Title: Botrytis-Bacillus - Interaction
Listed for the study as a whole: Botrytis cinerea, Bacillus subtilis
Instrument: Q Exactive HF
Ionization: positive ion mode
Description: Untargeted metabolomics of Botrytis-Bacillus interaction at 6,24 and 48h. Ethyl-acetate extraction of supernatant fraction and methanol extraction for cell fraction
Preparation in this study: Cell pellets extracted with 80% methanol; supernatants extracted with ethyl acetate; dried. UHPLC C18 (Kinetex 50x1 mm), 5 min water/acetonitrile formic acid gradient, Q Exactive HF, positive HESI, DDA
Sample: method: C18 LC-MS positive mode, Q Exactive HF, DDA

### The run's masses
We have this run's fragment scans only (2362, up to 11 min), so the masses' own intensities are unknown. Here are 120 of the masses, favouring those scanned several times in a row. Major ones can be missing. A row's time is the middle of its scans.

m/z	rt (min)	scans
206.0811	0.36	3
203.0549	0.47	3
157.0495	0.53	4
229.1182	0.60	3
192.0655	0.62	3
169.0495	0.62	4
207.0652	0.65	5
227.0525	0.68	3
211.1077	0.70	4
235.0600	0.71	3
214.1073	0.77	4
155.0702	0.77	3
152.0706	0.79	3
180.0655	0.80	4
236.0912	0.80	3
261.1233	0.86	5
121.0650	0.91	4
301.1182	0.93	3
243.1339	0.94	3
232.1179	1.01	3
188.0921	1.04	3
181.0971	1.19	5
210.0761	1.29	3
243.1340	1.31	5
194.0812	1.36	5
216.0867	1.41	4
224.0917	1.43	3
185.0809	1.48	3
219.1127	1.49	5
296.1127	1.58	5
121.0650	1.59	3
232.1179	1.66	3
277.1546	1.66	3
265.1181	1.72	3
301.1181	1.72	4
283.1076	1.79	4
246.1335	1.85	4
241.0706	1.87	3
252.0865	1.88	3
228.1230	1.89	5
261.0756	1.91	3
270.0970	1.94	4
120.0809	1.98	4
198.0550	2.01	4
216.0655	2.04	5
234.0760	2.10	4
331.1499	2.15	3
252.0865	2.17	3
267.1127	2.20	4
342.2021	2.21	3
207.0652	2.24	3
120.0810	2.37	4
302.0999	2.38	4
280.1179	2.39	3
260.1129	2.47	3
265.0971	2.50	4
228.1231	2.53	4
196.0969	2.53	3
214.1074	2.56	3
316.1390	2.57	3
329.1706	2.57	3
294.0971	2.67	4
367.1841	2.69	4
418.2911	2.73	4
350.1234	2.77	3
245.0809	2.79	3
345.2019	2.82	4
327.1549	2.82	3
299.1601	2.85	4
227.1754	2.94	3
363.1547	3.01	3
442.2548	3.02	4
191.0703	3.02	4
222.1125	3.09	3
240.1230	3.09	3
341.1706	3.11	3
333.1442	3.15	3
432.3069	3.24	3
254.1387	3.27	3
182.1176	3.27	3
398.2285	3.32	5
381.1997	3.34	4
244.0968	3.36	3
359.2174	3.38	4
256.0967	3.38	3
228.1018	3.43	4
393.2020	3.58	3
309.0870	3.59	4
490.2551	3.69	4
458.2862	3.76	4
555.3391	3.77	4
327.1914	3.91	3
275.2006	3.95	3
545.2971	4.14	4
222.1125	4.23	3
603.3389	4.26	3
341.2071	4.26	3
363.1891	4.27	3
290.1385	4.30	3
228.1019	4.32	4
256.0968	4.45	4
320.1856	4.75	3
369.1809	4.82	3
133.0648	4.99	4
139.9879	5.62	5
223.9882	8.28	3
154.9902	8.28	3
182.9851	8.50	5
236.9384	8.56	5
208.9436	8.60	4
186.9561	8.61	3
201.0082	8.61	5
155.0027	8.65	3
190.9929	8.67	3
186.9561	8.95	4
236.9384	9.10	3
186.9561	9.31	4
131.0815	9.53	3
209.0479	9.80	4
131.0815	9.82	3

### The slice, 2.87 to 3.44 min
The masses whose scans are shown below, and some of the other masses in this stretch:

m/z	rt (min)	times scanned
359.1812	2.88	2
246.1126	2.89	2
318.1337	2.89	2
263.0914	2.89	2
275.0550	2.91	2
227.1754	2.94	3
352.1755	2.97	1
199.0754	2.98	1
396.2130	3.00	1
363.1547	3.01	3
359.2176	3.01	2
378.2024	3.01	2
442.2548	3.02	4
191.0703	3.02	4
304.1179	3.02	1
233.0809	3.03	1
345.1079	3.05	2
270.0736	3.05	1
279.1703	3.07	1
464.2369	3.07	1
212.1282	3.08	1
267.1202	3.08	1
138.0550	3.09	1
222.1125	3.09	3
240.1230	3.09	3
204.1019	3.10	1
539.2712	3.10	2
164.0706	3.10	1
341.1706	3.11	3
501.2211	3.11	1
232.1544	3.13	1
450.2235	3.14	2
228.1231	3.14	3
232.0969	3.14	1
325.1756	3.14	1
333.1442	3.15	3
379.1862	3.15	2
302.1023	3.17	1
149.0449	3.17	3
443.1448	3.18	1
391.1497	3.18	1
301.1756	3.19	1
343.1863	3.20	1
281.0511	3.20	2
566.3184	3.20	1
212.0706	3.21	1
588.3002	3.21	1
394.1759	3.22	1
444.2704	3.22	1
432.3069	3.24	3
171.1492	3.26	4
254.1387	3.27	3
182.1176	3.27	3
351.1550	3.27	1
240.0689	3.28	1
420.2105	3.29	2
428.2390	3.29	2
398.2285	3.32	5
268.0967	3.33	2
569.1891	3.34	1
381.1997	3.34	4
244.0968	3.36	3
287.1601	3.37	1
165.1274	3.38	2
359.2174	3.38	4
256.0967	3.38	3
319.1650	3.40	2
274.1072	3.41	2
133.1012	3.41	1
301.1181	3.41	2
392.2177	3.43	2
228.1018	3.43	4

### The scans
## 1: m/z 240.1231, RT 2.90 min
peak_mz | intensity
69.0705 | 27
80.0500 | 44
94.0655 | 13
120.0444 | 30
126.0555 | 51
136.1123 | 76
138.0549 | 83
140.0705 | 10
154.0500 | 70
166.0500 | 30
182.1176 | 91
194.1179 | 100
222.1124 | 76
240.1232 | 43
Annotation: Ion C12H18NO4+, likely [M+H]+ of C12H17NO4; structure open. (p = 0.95).
Peak assignments: 240.1232 C12H18NO4+ (precursor); 222.1124 C12H16NO3+ (loss of H2O); 194.1179 C11H16NO2+ (loss of CH2O2); 182.1176 C10H16NO2+ (loss of C2H2O2); 166.0500 C8H8NO3+ (loss of C4H10O); 154.0500 C7H8NO3+ (loss of C5H10O); 140.0705 C7H10NO2+; 138.0549 C7H8NO2+; 136.1123 C9H14N+; 126.0555 C6H8NO2+; 120.0444 C7H6NO+; 94.0655 C6H8N+; 80.0500 C5H6N+; 69.0705 C5H9+

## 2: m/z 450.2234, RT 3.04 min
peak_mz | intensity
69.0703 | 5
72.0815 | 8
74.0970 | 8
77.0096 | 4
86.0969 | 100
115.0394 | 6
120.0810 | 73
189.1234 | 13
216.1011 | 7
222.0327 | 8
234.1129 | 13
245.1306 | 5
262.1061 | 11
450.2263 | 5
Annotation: Ion C22H32N3O7+, likely [M+H]+ of C22H31N3O7; structure open. (p = 0.96). Class: Polypeptides.
Peak assignments: 450.2263 C22H32N3O7+ (precursor); 234.1129 C13H16NO3+; 189.1234 C8H17N2O3+; 120.0810 C8H10N+; 115.0394 C5H7O3+; 86.0969 C5H12N+; 74.0970 C4H12N+; 72.0815 C4H10N+; 69.0703 C5H9+

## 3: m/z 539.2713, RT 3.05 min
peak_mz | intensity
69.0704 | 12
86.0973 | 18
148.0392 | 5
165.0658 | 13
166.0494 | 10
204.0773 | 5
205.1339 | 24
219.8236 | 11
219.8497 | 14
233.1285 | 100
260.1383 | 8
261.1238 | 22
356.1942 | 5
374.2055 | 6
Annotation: Small ions: 148.0392 C8H6NO2+, 69.0704 C5H9+.

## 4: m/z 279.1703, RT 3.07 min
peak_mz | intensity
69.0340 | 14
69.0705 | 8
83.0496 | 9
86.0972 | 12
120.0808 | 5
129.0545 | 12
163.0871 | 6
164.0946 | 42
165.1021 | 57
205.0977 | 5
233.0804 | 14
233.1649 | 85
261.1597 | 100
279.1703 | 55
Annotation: Ion C15H23N2O3+, likely [M+H]+ of C15H22N2O3; structure open. (p = 0.74).
Peak assignments: 279.1703 C15H23N2O3+ (precursor); 261.1597 C15H21N2O2+ (loss of H2O); 233.1649 C14H21N2O+ (loss of CH2O2); 205.0977 C11H13N2O2+ (loss of C4H10O); 165.1021 C9H13N2O+; 164.0946 C9H12N2O+•; 163.0871 C9H11N2O+; 129.0545 C6H9O3+; 120.0808 C8H10N+; 86.0972 C5H12N+; 83.0496 C5H7O+; 69.0705 C5H9+; 69.0340 C4H5O+

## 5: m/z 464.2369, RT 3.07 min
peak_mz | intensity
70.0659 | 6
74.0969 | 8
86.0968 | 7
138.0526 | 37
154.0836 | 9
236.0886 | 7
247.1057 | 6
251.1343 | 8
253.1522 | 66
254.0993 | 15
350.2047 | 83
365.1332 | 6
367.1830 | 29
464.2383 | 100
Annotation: Ion C21H35N3NaO7+, likely [M+Na]+ of C21H35N3O7; structure open. (p = 0.91). Class: Carboxylic acids and derivatives. Another ion of the same compound would help confirm this.
Peak assignments: 464.2383 C21H35N3NaO7+ (precursor); 365.1332 C15H22N2NaO7+ (loss of C6H13N); 254.0993 C7H16N3O7+; 253.1522 C11H22N2NaO3+; 247.1057 C11H16N2NaO3+; 236.0886 C7H14N3O6+; 138.0526 C5H9NNaO2+; 86.0968 C5H12N+; 74.0969 C4H12N+; 70.0659 C4H8N+

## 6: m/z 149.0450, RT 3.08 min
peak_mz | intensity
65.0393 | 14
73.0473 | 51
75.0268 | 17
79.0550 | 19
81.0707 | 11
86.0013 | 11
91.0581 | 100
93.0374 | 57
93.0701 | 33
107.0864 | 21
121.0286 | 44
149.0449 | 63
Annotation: No annotation.

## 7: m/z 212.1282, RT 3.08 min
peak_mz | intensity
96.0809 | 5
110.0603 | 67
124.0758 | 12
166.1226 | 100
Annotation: Ion C11H18NO3+, likely [M+H]+ of C11H17NO3; structure open. (p = 0.87).
Peak assignments: 166.1226 C10H16NO+ (loss of CH2O2); 124.0758 C7H10NO+ (loss of C4H8O2); 110.0603 C6H8NO+; 96.0809 C6H10N+
Candidates for C11H17NO3 [M+H]+, with the chance of each: 4-methyl-2-(pent-4-ynoylamino)pentanoic acid, C#CCCC(=O)NC(CC(C)C)C(=O)O, p=0.41; none of these, p=0.59

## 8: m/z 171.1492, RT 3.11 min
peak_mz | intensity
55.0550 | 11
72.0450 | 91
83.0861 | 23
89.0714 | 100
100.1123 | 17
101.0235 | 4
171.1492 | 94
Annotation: Ion C9H19N2O+, likely [M+H]+ of C9H18N2O; structure open. (p = 0.89).
Peak assignments: 171.1492 C9H19N2O+ (precursor); 100.1123 C6H14N+ (loss of C3H5NO); 89.0714 C3H9N2O+ (loss of C6H10); 83.0861 C6H11+ (loss of C3H8N2O); 72.0450 C3H6NO+ (loss of C6H13N); 55.0550 C4H7+
Candidates for C9H18N2O [M+H]+, with the chance of each: 3-Cyclohexyl-1,1-dimethylurea, CN(C)C(=O)NC1CCCCC1, p=0.28; none of these, p=0.72

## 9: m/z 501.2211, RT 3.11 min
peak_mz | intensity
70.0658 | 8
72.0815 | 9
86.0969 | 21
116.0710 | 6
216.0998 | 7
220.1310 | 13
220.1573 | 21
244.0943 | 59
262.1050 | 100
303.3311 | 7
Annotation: This mass peaks at the same time as that of scan 1, and together they fit one molecule, C12H17NO4, as [M+H]+ there and [2M+Na]+ here. The ion is then C24H34N2NaO8+.
Peak assignments: 262.1050 C12H17NNaO4+; 244.0943 C12H15NNaO3+; 220.1573 C13H20N2O+•; 220.1310 C11H19NNaO2+; 216.0998 C11H15NNaO2+; 116.0710 C5H10NO2+; 86.0969 C5H12N+; 72.0815 C4H10N+; 70.0658 C4H8N+

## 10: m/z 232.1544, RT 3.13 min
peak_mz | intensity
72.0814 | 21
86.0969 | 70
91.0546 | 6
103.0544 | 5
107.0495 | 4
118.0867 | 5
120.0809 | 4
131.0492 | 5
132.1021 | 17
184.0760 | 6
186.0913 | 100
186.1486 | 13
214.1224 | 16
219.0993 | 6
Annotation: Composition C11H22NO4+; not identified further. (p = 0.98). Class: Carboxylic acids and derivatives.
Peak assignments: 186.1486 C10H20NO2+ (loss of CH2O2); 132.1021 C6H14NO2+; 120.0809 C8H10N+; 118.0867 C5H12NO2+; 107.0495 C7H7O+; 103.0544 C8H7+; 91.0546 C7H7+; 86.0969 C5H12N+; 72.0814 C4H10N+

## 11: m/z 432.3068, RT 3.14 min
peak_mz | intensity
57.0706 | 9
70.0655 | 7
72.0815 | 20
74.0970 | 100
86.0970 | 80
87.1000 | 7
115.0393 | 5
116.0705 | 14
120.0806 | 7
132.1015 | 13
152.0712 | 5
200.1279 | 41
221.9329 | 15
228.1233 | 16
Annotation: Ion C21H42N3O6+, likely [M+NH4]+ of C21H38N2O6; structure open. (p = 0.76).
Peak assignments: 228.1233 C11H18NO4+; 200.1279 C10H18NO3+; 152.0712 C8H10NO2+; 132.1015 C6H14NO2+; 120.0806 C8H10N+; 116.0705 C5H10NO2+; 115.0393 C5H7O3+; 86.0970 C5H12N+; 74.0970 C4H12N+; 72.0815 C4H10N+; 70.0655 C4H8N+; 57.0706 C4H9+

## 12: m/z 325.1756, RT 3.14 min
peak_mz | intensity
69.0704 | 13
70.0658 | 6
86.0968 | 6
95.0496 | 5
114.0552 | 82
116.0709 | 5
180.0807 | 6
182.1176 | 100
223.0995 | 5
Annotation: Composition C16H25N2O5+; not identified further. Another ion of the same compound would help confirm this. (p = 0.95).
Peak assignments: 182.1176 C10H16NO2+; 180.0807 C13H10N+; 116.0709 C5H10NO2+; 114.0552 C5H8NO2+; 95.0496 C6H7O+; 86.0968 C5H12N+; 70.0658 C4H8N+; 69.0704 C5H9+

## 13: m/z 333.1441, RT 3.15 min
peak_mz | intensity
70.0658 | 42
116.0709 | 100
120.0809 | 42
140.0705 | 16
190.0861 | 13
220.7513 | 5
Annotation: [M+H]+ of C17H20N2O5; probably CC(=O)C(=O)NC(Cc1ccccc1)C(=O)N1CCCC1C(=O)O or a near isomer. (p = 0.72).
Peak assignments: 190.0861 C11H12NO2+; 140.0705 C7H10NO2+; 120.0809 C8H10N+; 116.0709 C5H10NO2+; 70.0658 C4H8N+

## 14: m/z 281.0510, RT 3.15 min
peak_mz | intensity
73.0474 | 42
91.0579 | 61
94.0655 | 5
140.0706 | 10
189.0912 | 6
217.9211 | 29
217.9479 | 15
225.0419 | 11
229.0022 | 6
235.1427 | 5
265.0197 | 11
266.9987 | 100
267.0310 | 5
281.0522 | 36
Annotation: Reads as siloxane background ion. (p = 0.95)

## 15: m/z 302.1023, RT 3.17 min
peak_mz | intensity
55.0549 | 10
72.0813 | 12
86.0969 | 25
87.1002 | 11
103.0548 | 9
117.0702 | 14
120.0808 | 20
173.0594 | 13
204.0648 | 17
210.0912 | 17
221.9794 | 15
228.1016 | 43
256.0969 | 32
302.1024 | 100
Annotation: Composition C16H16NO5+; not identified further. (p = 0.99).
Peak assignments: 302.1024 C16H16NO5+ (precursor); 256.0969 C15H14NO3+ (loss of CH2O2); 228.1016 C14H14NO2+ (loss of C2H2O3); 210.0912 C14H12NO+ (loss of C2H4O4); 173.0594 C11H9O2+; 120.0808 C8H10N+; 117.0702 C9H9+; 103.0548 C8H7+; 72.0813 C4H10N+; 55.0549 C4H7+

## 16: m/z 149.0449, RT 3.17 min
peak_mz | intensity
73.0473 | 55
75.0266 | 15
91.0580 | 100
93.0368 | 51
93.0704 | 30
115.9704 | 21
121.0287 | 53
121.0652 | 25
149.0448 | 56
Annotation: Unassigned.

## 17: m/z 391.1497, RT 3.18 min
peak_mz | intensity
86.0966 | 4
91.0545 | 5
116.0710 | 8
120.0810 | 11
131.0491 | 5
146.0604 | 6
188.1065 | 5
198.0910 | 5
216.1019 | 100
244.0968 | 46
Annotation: Tentative composition C19H23N2O7+. (p = 0.51).
Peak assignments: 244.0968 C14H14NO3+; 216.1019 C13H14NO2+; 198.0910 C13H12NO+; 146.0604 C9H8NO+; 131.0491 C9H7O+; 120.0810 C8H10N+; 116.0710 C5H10NO2+; 91.0545 C7H7+; 86.0966 C5H12N+

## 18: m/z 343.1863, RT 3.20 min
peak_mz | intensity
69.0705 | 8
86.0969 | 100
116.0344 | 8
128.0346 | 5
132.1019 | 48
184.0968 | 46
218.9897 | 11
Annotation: Ion C16H27N2O6+, likely [M+H]+ of C16H26N2O6; structure open. (p = 0.98).
Peak assignments: 184.0968 C9H14NO3+; 132.1019 C6H14NO2+; 128.0346 C5H6NO3+; 116.0344 C4H6NO3+; 86.0969 C5H12N+; 69.0705 C5H9+

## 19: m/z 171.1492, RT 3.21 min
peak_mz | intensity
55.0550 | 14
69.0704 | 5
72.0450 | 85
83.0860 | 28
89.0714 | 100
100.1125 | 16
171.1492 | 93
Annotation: Ion C9H19N2O+, likely [M+H]+ of C9H18N2O; structure open. (p = 0.89).
Peak assignments: 171.1492 C9H19N2O+ (precursor); 100.1125 C6H14N+ (loss of C3H5NO); 89.0714 C3H9N2O+ (loss of C6H10); 83.0860 C6H11+ (loss of C3H8N2O); 72.0450 C3H6NO+ (loss of C6H13N); 69.0704 C5H9+; 55.0550 C4H7+
Candidates for C9H18N2O [M+H]+, with the chance of each: 3-Cyclohexyl-1,1-dimethylurea, CN(C)C(=O)NC1CCCCC1, p=0.28; none of these, p=0.72

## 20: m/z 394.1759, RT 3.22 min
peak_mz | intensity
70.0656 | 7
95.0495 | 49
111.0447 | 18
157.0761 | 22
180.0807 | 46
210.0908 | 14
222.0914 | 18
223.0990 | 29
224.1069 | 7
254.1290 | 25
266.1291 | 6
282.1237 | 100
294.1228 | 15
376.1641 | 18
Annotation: Ion C22H24N3O4+, likely [M+H]+ of C22H23N3O4; structure open. (p = 0.91).
Peak assignments: 282.1237 C16H16N3O2+; 266.1291 C16H16N3O+; 254.1290 C15H16N3O+; 224.1069 C15H14NO+; 223.0990 C15H13NO+•; 222.0914 C15H12NO+; 180.0807 C13H10N+; 157.0761 C10H9N2+; 111.0447 C6H7O2+; 95.0495 C6H7O+; 70.0656 C4H8N+

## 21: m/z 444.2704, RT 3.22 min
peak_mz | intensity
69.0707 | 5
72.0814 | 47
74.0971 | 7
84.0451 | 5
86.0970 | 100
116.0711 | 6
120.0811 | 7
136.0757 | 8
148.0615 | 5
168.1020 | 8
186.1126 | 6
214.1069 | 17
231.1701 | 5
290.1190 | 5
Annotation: Tentative composition C21H38N3O7+. (p = 0.51).
Peak assignments: 231.1701 C11H23N2O3+; 186.1126 C9H16NO3+; 168.1020 C9H14NO2+; 148.0615 C5H10NO4+; 136.0757 C8H10NO+; 120.0811 C8H10N+; 116.0711 C5H10NO2+; 86.0970 C5H12N+; 84.0451 C4H6NO+; 74.0971 C4H12N+; 72.0814 C4H10N+; 69.0707 C5H9+

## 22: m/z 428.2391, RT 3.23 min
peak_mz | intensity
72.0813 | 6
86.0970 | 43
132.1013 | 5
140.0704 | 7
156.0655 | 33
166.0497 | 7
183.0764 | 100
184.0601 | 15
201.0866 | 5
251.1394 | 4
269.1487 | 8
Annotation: Small ions: 156.0655 C7H10NO3+, 86.0970 C5H12N+, 72.0813 C4H10N+. Often a marker: 86.0970 (leucine or isoleucine immonium); isomers are possible.

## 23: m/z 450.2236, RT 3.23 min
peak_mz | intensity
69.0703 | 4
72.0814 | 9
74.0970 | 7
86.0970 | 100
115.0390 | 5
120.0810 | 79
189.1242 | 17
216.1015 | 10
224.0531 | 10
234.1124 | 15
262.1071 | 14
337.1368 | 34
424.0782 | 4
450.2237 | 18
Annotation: Ion C22H32N3O7+, likely [M+H]+ of C22H31N3O7; structure open. A better scan would help confirm this. (p = 0.88).
Peak assignments: 450.2237 C22H32N3O7+ (precursor); 262.1071 C14H16NO4+; 234.1124 C13H16NO3+; 216.1015 C13H14NO2+; 189.1242 C8H17N2O3+; 120.0810 C8H10N+; 115.0390 C5H7O3+; 86.0970 C5H12N+; 74.0970 C4H12N+; 72.0814 C4H10N+; 69.0703 C5H9+

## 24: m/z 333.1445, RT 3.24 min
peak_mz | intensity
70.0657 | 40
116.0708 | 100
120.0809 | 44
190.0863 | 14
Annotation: [M+H]+ of C17H20N2O5; probably CC(=O)C(=O)NC(Cc1ccccc1)C(=O)N1CCCC1C(=O)O or a near isomer. (p = 0.73). Class: Carboxylic acids and derivatives.
Peak assignments: 190.0863 C11H12NO2+; 120.0809 C8H10N+; 116.0708 C5H10NO2+; 70.0657 C4H8N+

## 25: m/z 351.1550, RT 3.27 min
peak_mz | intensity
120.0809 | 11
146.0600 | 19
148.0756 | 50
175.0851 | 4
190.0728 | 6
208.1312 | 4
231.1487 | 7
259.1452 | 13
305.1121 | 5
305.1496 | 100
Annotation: Ion C17H23N2O6+, likely [M+H]+ of C17H22N2O6; structure open. (p = 0.97).
Peak assignments: 305.1496 C16H21N2O4+ (loss of CH2O2); 259.1452 C15H19N2O2+ (loss of C2H4O4); 148.0756 C9H10NO+; 146.0600 C9H8NO+; 120.0809 C8H10N+

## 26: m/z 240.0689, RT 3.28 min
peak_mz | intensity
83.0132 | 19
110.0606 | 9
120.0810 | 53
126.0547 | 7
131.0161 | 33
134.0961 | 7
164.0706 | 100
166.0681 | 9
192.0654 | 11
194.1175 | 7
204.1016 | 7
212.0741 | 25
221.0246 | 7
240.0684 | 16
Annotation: Tentative composition C11H14NO3S+. (p = 0.58).
Peak assignments: 240.0684 C11H14NO3S+ (precursor); 212.0741 C10H14NO2S+ (loss of CO); 192.0654 C10H10NO3+ (loss of CH4S); 166.0681 C9H12NS+ (loss of C2H2O3); 164.0706 C9H10NO2+ (loss of C2H4OS); 134.0961 C9H12N+; 131.0161 C5H7O2S+; 126.0547 C6H8NO2+; 120.0810 C8H10N+; 110.0606 C6H8NO+; 83.0132 C4H3O2+
Candidates for C11H13NO3S [M+H]+, with the chance of each: CSCCC1C(=O)OCc2ccc(C=O)n21, p=0.10; none of these, p=0.90

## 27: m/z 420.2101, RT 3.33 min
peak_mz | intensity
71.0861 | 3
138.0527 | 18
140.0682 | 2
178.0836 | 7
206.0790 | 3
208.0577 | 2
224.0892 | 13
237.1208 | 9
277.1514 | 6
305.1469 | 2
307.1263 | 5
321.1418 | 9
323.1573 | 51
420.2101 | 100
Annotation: Ion C19H31N3NaO6+, likely [M+Na]+ of C19H31N3O6; structure open.

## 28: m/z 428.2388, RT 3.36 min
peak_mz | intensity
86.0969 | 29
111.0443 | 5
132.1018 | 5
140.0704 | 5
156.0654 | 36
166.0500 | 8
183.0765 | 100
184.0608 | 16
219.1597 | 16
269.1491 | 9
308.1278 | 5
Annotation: Small ions: 111.0443 C6H7O2+, 86.0969 C5H12N+. Often a marker: 86.0969 (leucine or isoleucine immonium); isomers are possible.

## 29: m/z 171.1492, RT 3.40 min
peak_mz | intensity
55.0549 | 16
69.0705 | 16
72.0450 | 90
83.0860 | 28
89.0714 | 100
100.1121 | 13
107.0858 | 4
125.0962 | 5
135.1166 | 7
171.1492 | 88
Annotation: Ion C9H19N2O+, likely [M+H]+ of C9H18N2O; structure open. (p = 0.91).
Peak assignments: 171.1492 C9H19N2O+ (precursor); 125.0962 C8H13O+ (loss of CH6N2); 107.0858 C8H11+; 100.1121 C6H14N+ (loss of C3H5NO); 89.0714 C3H9N2O+ (loss of C6H10); 83.0860 C6H11+ (loss of C3H8N2O); 72.0450 C3H6NO+ (loss of C6H13N); 69.0705 C5H9+; 55.0549 C4H7+
Candidates for C9H18N2O [M+H]+, with the chance of each: 3-Cyclohexyl-1,1-dimethylurea, CN(C)C(=O)NC1CCCCC1, p=0.49; none of these, p=0.51

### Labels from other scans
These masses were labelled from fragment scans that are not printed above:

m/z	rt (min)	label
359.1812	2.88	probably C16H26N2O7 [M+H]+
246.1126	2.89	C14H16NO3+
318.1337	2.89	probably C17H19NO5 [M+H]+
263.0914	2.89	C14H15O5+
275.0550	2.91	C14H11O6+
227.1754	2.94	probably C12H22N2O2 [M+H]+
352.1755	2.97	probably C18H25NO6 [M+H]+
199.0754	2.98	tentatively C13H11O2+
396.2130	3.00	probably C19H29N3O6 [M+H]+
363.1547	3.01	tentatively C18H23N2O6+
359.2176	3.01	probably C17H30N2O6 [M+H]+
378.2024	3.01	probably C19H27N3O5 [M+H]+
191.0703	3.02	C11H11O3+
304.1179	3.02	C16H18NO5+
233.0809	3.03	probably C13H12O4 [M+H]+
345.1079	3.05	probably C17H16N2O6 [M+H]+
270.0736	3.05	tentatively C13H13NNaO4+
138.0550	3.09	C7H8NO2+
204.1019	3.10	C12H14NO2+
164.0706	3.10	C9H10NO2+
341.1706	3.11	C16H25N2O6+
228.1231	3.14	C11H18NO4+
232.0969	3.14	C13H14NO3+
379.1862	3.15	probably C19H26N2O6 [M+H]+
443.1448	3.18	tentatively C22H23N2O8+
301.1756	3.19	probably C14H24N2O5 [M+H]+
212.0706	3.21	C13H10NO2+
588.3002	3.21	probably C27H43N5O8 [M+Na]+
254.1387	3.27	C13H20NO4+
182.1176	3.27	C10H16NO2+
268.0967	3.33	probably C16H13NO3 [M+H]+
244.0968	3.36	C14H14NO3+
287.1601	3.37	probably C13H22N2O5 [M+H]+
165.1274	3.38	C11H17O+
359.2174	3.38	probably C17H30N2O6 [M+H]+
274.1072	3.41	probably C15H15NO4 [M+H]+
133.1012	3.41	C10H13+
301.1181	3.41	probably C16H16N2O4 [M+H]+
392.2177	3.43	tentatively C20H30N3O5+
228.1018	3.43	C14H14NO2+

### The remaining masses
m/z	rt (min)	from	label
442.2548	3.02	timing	probably [M+H]+ of the molecule that gives 464.2369 (C21H35N3O7)
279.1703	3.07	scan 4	probably C15H22N2O3 [M+H]+
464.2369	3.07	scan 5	probably C21H35N3O7 [M+Na]+
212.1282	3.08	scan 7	probably C11H17NO3 [M+H]+
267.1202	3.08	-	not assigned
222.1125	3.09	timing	probably [M+H-H2O]+ of the molecule that gives 240.1230 (C12H17NO4)
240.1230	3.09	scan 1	probably C12H17NO4 [M+H]+
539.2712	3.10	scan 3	not assigned
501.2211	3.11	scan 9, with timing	probably [2M+Na]+ of the molecule that gives 240.1230 (C12H17NO4)
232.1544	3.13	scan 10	C11H22NO4+
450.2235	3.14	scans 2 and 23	probably C22H31N3O7 [M+H]+
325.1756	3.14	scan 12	probably C16H25N2O5+
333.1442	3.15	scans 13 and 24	likely CC(=O)C(=O)NC(Cc1ccccc1)C(=O)N1CCCC1C(=O)O or an isomer, C17H20N2O5 [M+H]+
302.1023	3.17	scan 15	C16H16NO5+
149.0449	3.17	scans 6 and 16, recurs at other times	not assigned (perhaps background, or a peak's tail)
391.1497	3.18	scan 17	tentatively C19H23N2O7+
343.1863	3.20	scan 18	probably C16H26N2O6 [M+H]+
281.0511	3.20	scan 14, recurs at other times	probably a siloxane background ion (perhaps background, or a peak's tail)
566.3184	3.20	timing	probably [M+H]+ of the molecule that gives 588.3002 (C27H43N5O8)
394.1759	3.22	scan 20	probably C22H23N3O4 [M+H]+
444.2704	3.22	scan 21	tentatively C21H38N3O7+
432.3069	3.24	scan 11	probably C21H38N2O6 [M+NH4]+
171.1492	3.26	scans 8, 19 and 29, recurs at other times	probably C9H18N2O [M+H]+ (perhaps background, or a peak's tail)
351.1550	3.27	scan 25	probably C17H22N2O6 [M+H]+
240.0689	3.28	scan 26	tentatively C11H14NO3S+
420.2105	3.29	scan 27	probably C19H31N3O6 [M+Na]+
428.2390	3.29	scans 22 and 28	not assigned
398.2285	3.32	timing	probably [M+H]+ of the molecule that gives 420.2105 (C19H31N3O6)
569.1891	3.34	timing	probably [2M+Na]+ of the molecule that gives 274.1072 (C15H15NO4)
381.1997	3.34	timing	probably [M+Na]+ of the molecule that gives 359.2174 (C17H30N2O6)
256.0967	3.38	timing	probably [M+H-H2O]+ of the molecule that gives 274.1072 (C15H15NO4)
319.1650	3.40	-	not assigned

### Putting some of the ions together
- At 3.07 min, 2 masses probably come from one molecule, C21H35N3O7: 464.2369 [M+Na]+ and 442.2548 [M+H]+.
- At 3.09 min, 3 masses probably come from one molecule, C12H17NO4: 240.1230 [M+H]+, 222.1125 [M+H-H2O]+ and 501.2211 [2M+Na]+.
- At 3.21 min, 2 masses probably come from one molecule, C27H43N5O8: 588.3002 [M+Na]+ and 566.3184 [M+H]+.
- At 3.29 min, 2 masses probably come from one molecule, C19H31N3O6: 420.2105 [M+Na]+ and 398.2285 [M+H]+.
- At 3.38 min, 2 masses probably come from one molecule, C17H30N2O6: 359.2174 [M+H]+ and 381.1997 [M+Na]+.
- At 3.41 min, 3 masses probably come from one molecule, C15H15NO4: 274.1072 [M+H]+, 256.0967 [M+H-H2O]+ and 569.1891 [2M+Na]+.